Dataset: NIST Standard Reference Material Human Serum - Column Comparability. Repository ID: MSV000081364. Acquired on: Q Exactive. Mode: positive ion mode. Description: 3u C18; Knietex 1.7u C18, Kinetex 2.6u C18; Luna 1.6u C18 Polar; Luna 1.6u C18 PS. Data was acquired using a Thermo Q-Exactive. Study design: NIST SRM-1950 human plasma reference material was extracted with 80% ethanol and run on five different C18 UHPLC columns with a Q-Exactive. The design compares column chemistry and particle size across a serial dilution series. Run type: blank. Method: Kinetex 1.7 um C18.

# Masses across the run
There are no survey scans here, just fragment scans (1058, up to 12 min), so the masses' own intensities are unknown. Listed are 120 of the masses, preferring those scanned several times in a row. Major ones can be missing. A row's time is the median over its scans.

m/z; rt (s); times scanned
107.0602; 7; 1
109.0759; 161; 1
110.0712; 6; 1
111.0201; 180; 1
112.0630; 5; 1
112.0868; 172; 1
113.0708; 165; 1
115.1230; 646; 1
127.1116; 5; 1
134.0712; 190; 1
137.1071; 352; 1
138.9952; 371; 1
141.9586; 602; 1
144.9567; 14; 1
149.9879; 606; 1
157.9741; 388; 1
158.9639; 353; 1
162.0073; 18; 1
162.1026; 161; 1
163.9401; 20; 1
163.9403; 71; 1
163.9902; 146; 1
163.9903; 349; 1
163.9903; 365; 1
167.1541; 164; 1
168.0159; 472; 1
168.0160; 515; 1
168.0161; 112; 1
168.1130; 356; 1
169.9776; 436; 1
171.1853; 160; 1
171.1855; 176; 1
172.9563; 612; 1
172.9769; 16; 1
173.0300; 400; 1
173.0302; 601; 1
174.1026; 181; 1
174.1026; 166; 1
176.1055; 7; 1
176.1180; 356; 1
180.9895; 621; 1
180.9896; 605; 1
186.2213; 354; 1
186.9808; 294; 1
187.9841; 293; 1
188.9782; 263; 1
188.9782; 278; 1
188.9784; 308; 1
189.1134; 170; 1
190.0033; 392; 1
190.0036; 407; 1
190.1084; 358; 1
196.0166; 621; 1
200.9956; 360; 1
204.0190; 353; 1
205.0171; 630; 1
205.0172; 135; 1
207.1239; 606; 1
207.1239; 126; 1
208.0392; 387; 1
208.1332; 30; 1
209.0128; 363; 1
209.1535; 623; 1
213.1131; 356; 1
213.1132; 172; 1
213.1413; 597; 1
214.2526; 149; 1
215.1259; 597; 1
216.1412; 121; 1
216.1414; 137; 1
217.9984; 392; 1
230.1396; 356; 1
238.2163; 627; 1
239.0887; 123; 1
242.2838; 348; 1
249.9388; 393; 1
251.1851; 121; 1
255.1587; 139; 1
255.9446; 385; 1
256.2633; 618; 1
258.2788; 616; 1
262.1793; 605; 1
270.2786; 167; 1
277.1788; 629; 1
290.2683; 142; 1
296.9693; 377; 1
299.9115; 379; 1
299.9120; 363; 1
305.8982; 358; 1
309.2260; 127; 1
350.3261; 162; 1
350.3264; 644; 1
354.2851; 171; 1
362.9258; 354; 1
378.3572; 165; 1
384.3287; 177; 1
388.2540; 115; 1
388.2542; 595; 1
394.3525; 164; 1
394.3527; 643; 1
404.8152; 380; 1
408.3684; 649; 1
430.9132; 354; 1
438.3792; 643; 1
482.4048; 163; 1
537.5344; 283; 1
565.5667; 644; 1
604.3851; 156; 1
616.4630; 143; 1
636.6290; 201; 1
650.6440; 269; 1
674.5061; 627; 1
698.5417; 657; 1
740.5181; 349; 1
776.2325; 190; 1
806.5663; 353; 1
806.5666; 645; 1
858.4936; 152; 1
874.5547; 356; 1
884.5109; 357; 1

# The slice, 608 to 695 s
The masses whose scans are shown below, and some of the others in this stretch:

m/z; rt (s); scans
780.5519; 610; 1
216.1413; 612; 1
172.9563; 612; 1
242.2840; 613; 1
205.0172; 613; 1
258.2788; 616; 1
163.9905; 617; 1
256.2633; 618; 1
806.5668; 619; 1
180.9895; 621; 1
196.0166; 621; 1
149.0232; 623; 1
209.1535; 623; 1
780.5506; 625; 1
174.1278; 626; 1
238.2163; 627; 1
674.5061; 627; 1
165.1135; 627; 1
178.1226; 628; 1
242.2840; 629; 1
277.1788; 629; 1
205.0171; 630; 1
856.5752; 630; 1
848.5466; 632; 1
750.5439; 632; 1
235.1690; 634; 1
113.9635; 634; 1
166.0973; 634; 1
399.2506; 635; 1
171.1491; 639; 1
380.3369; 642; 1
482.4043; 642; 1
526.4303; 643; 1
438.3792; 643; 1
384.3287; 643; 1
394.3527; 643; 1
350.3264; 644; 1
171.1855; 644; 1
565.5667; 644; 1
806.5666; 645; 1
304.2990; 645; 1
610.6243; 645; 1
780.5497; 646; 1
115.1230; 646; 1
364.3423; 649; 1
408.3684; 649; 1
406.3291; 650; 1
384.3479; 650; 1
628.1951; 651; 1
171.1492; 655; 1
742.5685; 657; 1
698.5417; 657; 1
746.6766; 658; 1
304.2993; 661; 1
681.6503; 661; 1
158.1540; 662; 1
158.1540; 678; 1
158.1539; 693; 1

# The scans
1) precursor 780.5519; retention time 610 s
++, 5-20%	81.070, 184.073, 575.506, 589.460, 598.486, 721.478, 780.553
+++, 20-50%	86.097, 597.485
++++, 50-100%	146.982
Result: Likely formula C42H80NO8P ([M+Na]+, ion C42H80NNaO8P+). (p = 0.97). Class: Glycerophospholipids.
Assigned peaks: m/z 81.070 C6H9+; m/z 86.097 C5H12N+; m/z 146.982 C2H5NaO4P+; m/z 721.478 C39H71NaO8P+; m/z 780.553 C42H80NNaO8P+ (precursor)

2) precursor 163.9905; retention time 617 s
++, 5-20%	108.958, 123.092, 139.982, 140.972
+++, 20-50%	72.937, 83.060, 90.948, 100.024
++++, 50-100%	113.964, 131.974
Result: Likely inorganic or metal-containing ion. (p = 0.80)

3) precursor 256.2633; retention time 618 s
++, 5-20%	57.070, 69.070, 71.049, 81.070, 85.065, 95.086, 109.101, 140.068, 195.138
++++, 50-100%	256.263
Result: Composition C16H34NO+; not identified further. This scan alone may not settle the call. (p = 0.97).
Assigned peaks: m/z 57.070 C4H9+; m/z 69.070 C5H9+; m/z 71.049 C4H7O+; m/z 81.070 C6H9+; m/z 85.065 C5H9O+; m/z 95.086 C7H11+; m/z 109.101 C8H13+; m/z 256.263 C16H34NO+ (precursor)

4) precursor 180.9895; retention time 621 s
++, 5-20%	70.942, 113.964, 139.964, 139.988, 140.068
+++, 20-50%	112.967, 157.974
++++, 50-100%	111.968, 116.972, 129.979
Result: Likely inorganic or metal-containing ion. (p = 0.80)

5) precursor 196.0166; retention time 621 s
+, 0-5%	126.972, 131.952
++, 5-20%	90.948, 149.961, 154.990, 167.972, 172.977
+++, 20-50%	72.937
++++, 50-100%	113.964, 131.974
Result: Likely inorganic or metal-containing ion. (p = 0.80)

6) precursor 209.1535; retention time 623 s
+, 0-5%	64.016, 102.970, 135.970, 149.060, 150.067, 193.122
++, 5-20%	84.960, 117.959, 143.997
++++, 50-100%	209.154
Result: Tentative composition C13H21O2+. This spectrum alone may not be enough to confirm it.

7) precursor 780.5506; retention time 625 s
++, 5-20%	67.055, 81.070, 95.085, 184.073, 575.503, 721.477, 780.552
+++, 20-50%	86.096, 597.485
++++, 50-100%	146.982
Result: Likely formula C42H80NO8P ([M+Na]+, ion C42H80NNaO8P+). (p = 0.97). Class: Glycerophospholipids.
Assigned peaks: m/z 67.055 C5H7+; m/z 81.070 C6H9+; m/z 86.096 C5H12N+; m/z 95.085 C7H11+; m/z 146.982 C2H5NaO4P+; m/z 721.477 C39H71NaO8P+; m/z 780.552 C42H80NNaO8P+ (precursor)

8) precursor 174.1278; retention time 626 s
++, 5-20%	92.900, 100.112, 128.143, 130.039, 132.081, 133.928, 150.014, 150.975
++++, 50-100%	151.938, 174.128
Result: Tentative composition C12H16N+.

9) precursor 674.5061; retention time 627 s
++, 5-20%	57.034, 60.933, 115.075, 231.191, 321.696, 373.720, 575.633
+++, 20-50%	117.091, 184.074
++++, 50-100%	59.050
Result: Not annotated.

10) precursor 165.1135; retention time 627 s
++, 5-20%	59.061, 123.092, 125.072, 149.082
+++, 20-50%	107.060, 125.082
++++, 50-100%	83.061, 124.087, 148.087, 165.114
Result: Composition C8H13N4+; not identified further. (p = 1.00).
Assigned peaks: m/z 59.061 C2H7N2+; m/z 83.061 C4H7N2+; m/z 107.060 C6H7N2+; m/z 123.092 C7H11N2+; m/z 124.087 C6H10N3+; m/z 125.082 C5H9N4+; m/z 148.087 C8H10N3+; m/z 149.082 C7H9N4+; m/z 165.114 C8H13N4+ (precursor)

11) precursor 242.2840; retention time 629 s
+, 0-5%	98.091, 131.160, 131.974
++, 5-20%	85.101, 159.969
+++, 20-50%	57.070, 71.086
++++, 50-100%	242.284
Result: Composition C16H36N+; not identified further. (p = 1.00). Class: Organonitrogen compounds.
Assigned peaks: m/z 57.070 C4H9+; m/z 71.086 C5H11+; m/z 85.101 C6H13+; m/z 242.284 C16H36N+ (precursor)

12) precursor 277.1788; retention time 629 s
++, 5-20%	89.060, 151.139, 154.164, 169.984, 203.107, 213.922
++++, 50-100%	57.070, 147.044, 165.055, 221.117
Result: [M+H]+ of C17H24O3; a weak lead is 3,5-Di-tert-butyl-4-hydroxycinnamic acid, (E)-, CC(C)(C)c1cc(C=CC(=O)O)cc(C(C)(C)C)c1O or something close to it. (p = 0.52). Class: Cinnamic acids and derivatives.
Ranked candidates for C17H24O3 [M+H]+: 3,5-Di-tert-butyl-4-hydroxycinnamic acid, (E)-, CC(C)(C)c1cc(C=CC(=O)O)cc(C(C)(C)C)c1O 0.41; 6,8-ditert-butyl-2-hydroxy-2,3-dihydrochromen-4-one, CC(C)(C)c1cc2c(c(C(C)(C)C)c1)OC(O)CC2=O 0.04; something else 0.55
Assigned peaks: m/z 57.070 C4H9+; m/z 147.044 C9H7O2+; m/z 165.055 C9H9O3+; m/z 203.107 C13H15O2+; m/z 221.117 C13H17O3+

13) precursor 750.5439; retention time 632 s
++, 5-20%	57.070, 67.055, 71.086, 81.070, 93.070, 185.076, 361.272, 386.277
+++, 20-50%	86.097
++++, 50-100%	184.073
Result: Tentative composition C43H77NO7P+. (p = 0.53).
Assigned peaks: m/z 57.070 C4H9+; m/z 67.055 C5H7+; m/z 71.086 C5H11+; m/z 81.070 C6H9+; m/z 86.097 C5H12N+; m/z 93.070 C7H9+; m/z 184.073 C5H15NO4P+

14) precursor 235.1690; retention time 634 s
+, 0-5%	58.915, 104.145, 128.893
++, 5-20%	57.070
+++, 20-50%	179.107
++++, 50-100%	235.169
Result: Likely formula C15H22O2 ([M+H]+, ion C15H23O2+). (p = 0.85).
Ranked candidates for C15H22O2 [M+H]+: 3,5-Ditert-butyl-4-hydroxybenzaldehyde, CC(C)(C)c1cc(C=O)cc(C(C)(C)C)c1O 0.43; 3,5-Di-tert-butylsalicylaldehyde, CC(C)(C)c1cc(C=O)c(O)c(C(C)(C)C)c1 0.08; 1-(4-butoxyphenyl)pentan-1-one, CCCCOc1ccc(C(=O)CCCC)cc1 0.06; something else 0.43
Assigned peaks: m/z 57.070 C4H9+; m/z 179.107 C11H15O2+; m/z 235.169 C15H23O2+ (precursor)

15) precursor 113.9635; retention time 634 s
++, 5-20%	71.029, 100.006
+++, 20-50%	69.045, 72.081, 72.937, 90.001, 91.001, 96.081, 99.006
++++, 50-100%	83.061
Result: Unknown.

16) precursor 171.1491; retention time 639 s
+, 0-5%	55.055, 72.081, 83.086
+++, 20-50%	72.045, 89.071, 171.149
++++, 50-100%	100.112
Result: Likely formula C9H18N2O ([M+H]+, ion C9H19N2O+). (p = 0.91).
Assigned peaks: m/z 72.045 C3H6NO+; m/z 83.086 C6H11+; m/z 89.071 C3H9N2O+; m/z 100.112 C6H14N+; m/z 171.149 C9H19N2O+ (precursor)

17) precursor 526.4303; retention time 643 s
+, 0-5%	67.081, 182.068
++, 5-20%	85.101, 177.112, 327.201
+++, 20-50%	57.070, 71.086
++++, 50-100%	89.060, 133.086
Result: [M+NH4]+ of C27H56O8; a weak lead is CCCCCCCCCCCCCOCCOCCOCCOCCOCCOCCOCCO or something close to it. (p = 0.53). Class: Organooxygen compounds.
Ranked candidates for C27H56O8 [M+NH4]+: CCCCCCCCCCCCCOCCOCCOCCOCCOCCOCCOCCO 0.41; CC(C)CCCCCCCCCCOCCOCCOCCOCCOCCOCCOCCO 0.04; something else 0.55
Assigned peaks: m/z 57.070 C4H9+; m/z 71.086 C5H11+; m/z 85.101 C6H13+; m/z 327.201 C14H31O8+

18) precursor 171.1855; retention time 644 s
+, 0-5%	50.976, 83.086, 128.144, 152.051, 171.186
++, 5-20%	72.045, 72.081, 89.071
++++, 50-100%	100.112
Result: Likely formula C10H22N2 ([M+H]+, ion C10H23N2+). (p = 0.89).
Assigned peaks: m/z 72.081 C4H10N+; m/z 100.112 C6H14N+; m/z 171.186 C10H23N2+ (precursor)

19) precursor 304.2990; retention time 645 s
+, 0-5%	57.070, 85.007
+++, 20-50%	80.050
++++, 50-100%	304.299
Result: Composition C21H38N+; not identified further. (p = 1.00). Class: Pyridines and derivatives.
Assigned peaks: m/z 57.070 C4H9+; m/z 80.050 C5H6N+; m/z 304.299 C21H38N+ (precursor)

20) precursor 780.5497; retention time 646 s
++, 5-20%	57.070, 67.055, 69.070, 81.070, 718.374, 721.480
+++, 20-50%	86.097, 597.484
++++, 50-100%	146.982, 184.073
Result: Likely formula C42H80NO8P ([M+Na]+, ion C42H80NNaO8P+). (p = 0.96). Class: Glycerophospholipids.
Assigned peaks: m/z 57.070 C4H9+; m/z 67.055 C5H7+; m/z 69.070 C5H9+; m/z 81.070 C6H9+; m/z 86.097 C5H12N+; m/z 146.982 C2H5NaO4P+; m/z 721.480 C39H71NaO8P+

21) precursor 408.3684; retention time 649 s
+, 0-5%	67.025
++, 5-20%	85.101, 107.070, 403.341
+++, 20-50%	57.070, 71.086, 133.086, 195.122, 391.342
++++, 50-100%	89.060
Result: [M+NH4]+ of C22H46O5; a weak lead is 2-[2-[2-(2-tetradecoxyethoxy)ethoxy]ethoxy]ethanol, CCCCCCCCCCCCCCOCCOCCOCCOCCO or something close to it. (p = 0.52). Class: Organooxygen compounds.
Ranked candidates for C22H46O5 [M+NH4]+: 2-[2-[2-(2-tetradecoxyethoxy)ethoxy]ethoxy]ethanol, CCCCCCCCCCCCCCOCCOCCOCCOCCO 0.40; something else 0.60
Assigned peaks: m/z 57.070 C4H9+; m/z 71.086 C5H11+; m/z 85.101 C6H13+; m/z 107.070 C4H11O3+; m/z 195.122 C8H19O5+; m/z 391.342 C22H47O5+

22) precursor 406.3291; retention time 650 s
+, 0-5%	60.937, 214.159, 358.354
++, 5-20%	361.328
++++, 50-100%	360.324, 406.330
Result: Tentative composition C23H45NNaO3+. (p = 0.51).
Ranked candidates for C23H45NO3 [M+Na]+: 11-(dodecanoylamino)undecanoic acid, CCCCCCCCCCCC(=O)NCCCCCCCCCCC(=O)O 0.10; something else 0.90
Assigned peaks: m/z 360.324 C22H43NNaO+; m/z 406.330 C23H45NNaO3+ (precursor)

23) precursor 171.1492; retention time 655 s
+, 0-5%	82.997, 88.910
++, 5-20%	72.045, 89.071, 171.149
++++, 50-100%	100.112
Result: Likely formula C9H18N2O ([M+H]+, ion C9H19N2O+). (p = 0.93).
Assigned peaks: m/z 72.045 C3H6NO+; m/z 89.071 C3H9N2O+; m/z 100.112 C6H14N+; m/z 171.149 C9H19N2O+ (precursor)

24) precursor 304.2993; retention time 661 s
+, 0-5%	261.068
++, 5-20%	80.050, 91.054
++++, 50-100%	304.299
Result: Composition C21H38N+; not identified further. (p = 1.00). Class: Pyridines and derivatives.
Assigned peaks: m/z 80.050 C5H6N+; m/z 91.054 C7H7+; m/z 304.299 C21H38N+ (precursor)

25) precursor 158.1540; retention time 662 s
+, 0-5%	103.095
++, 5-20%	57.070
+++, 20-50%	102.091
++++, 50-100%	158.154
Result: Likely formula C9H19NO ([M+H]+, ion C9H20NO+). (p = 0.98).
Assigned peaks: m/z 57.070 C4H9+; m/z 102.091 C5H12NO+; m/z 158.154 C9H20NO+ (precursor)

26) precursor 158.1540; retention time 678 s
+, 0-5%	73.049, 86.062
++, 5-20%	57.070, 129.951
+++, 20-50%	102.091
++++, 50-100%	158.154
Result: Likely formula C9H19NO ([M+H]+, ion C9H20NO+). (p = 0.93).
Ranked candidates for C9H19NO [M+H]+: N,N-dibutylformamide, CCCCN(C=O)CCCC 0.29; N-tert-butyl-2,2-dimethylpropanamide, CC(C)(C)NC(=O)C(C)(C)C 0.06; something else 0.65
Assigned peaks: m/z 57.070 C4H9+; m/z 102.091 C5H12NO+; m/z 158.154 C9H20NO+ (precursor)

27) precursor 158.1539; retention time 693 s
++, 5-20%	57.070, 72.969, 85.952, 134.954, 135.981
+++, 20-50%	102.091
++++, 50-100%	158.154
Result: Likely formula C9H19NO ([M+H]+, ion C9H20NO+). (p = 0.95).
Ranked candidates for C9H19NO [M+H]+: N,N-dibutylformamide, CCCCN(C=O)CCCC 0.31; N-tert-butyl-2,2-dimethylpropanamide, CC(C)(C)NC(=O)C(C)(C)C 0.06; something else 0.63
Assigned peaks: m/z 57.070 C4H9+; m/z 102.091 C5H12NO+; m/z 158.154 C9H20NO+ (precursor)

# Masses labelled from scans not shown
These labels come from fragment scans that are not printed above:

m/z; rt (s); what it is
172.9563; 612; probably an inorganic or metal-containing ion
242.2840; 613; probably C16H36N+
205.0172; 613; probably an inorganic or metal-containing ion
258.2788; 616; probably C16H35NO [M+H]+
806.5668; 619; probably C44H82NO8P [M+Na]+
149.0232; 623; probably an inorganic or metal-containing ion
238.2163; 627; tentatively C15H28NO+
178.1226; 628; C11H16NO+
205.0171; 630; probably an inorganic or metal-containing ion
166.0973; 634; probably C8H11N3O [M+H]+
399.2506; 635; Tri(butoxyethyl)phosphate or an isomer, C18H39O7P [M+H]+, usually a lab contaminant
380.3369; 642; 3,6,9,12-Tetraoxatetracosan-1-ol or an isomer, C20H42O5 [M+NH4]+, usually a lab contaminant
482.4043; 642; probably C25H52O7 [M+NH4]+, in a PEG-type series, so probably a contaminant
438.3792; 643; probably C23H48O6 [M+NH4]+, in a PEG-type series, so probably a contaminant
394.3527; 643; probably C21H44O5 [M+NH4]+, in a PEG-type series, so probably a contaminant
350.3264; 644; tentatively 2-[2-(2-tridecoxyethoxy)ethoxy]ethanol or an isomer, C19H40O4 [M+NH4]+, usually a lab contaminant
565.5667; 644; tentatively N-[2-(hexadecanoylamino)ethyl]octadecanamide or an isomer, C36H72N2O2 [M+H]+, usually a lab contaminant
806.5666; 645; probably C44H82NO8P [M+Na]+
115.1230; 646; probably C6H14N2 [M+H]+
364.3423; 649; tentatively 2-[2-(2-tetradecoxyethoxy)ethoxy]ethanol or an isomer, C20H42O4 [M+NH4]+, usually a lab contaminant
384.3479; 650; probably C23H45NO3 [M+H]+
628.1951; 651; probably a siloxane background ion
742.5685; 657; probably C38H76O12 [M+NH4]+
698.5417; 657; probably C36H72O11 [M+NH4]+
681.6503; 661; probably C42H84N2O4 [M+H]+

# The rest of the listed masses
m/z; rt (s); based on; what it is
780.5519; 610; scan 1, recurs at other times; probably C42H80NO8P [M+Na]+ (perhaps background, or a peak's tail)
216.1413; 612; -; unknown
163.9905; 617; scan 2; probably an inorganic or metal-containing ion
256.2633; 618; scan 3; probably C16H34NO+
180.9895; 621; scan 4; probably an inorganic or metal-containing ion
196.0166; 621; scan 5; probably an inorganic or metal-containing ion
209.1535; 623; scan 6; tentatively C13H21O2+
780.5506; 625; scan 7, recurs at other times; probably C42H80NO8P [M+Na]+ (perhaps background, or a peak's tail)
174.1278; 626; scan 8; tentatively C12H16N+
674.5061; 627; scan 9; unknown
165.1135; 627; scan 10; C8H13N4+
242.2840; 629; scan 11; C16H36N+
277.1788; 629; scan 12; tentatively 3,5-Di-tert-butyl-4-hydroxycinnamic acid, (E)- or an isomer, C17H24O3 [M+H]+, usually a lab contaminant
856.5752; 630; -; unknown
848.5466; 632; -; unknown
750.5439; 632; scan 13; tentatively C43H77NO7P+
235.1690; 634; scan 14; probably C15H22O2 [M+H]+
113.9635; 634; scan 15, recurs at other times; unknown (perhaps background, or a peak's tail)
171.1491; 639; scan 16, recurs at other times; probably C9H18N2O [M+H]+ (perhaps background, or a peak's tail)
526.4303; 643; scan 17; tentatively CCCCCCCCCCCCCOCCOCCOCCOCCOCCOCCOCCO or an isomer, C27H56O8 [M+NH4]+, usually a lab contaminant
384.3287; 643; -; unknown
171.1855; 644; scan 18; probably C10H22N2 [M+H]+
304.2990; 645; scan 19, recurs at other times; C21H38N+ (perhaps background, or a peak's tail)
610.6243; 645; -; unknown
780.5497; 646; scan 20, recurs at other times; probably C42H80NO8P [M+Na]+ (perhaps background, or a peak's tail)
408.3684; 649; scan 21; tentatively 2-[2-[2-(2-tetradecoxyethoxy)ethoxy]ethoxy]ethanol or an isomer, C22H46O5 [M+NH4]+, usually a lab contaminant
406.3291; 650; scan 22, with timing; probably [M+Na]+ of the molecule that gives 384.3479 (C23H45NO3)
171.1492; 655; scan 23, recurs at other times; probably C9H18N2O [M+H]+ (perhaps background, or a peak's tail)
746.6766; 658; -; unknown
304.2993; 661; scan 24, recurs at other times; C21H38N+ (perhaps background, or a peak's tail)
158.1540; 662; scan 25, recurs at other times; probably C9H19NO [M+H]+ (perhaps background, or a peak's tail)
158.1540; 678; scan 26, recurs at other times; probably C9H19NO [M+H]+ (perhaps background, or a peak's tail)
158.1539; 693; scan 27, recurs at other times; probably C9H19NO [M+H]+ (perhaps background, or a peak's tail)

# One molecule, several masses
- At 650 s, 2 masses probably come from one molecule, C23H45NO3: 384.3479 [M+H]+ and 406.3291 [M+Na]+.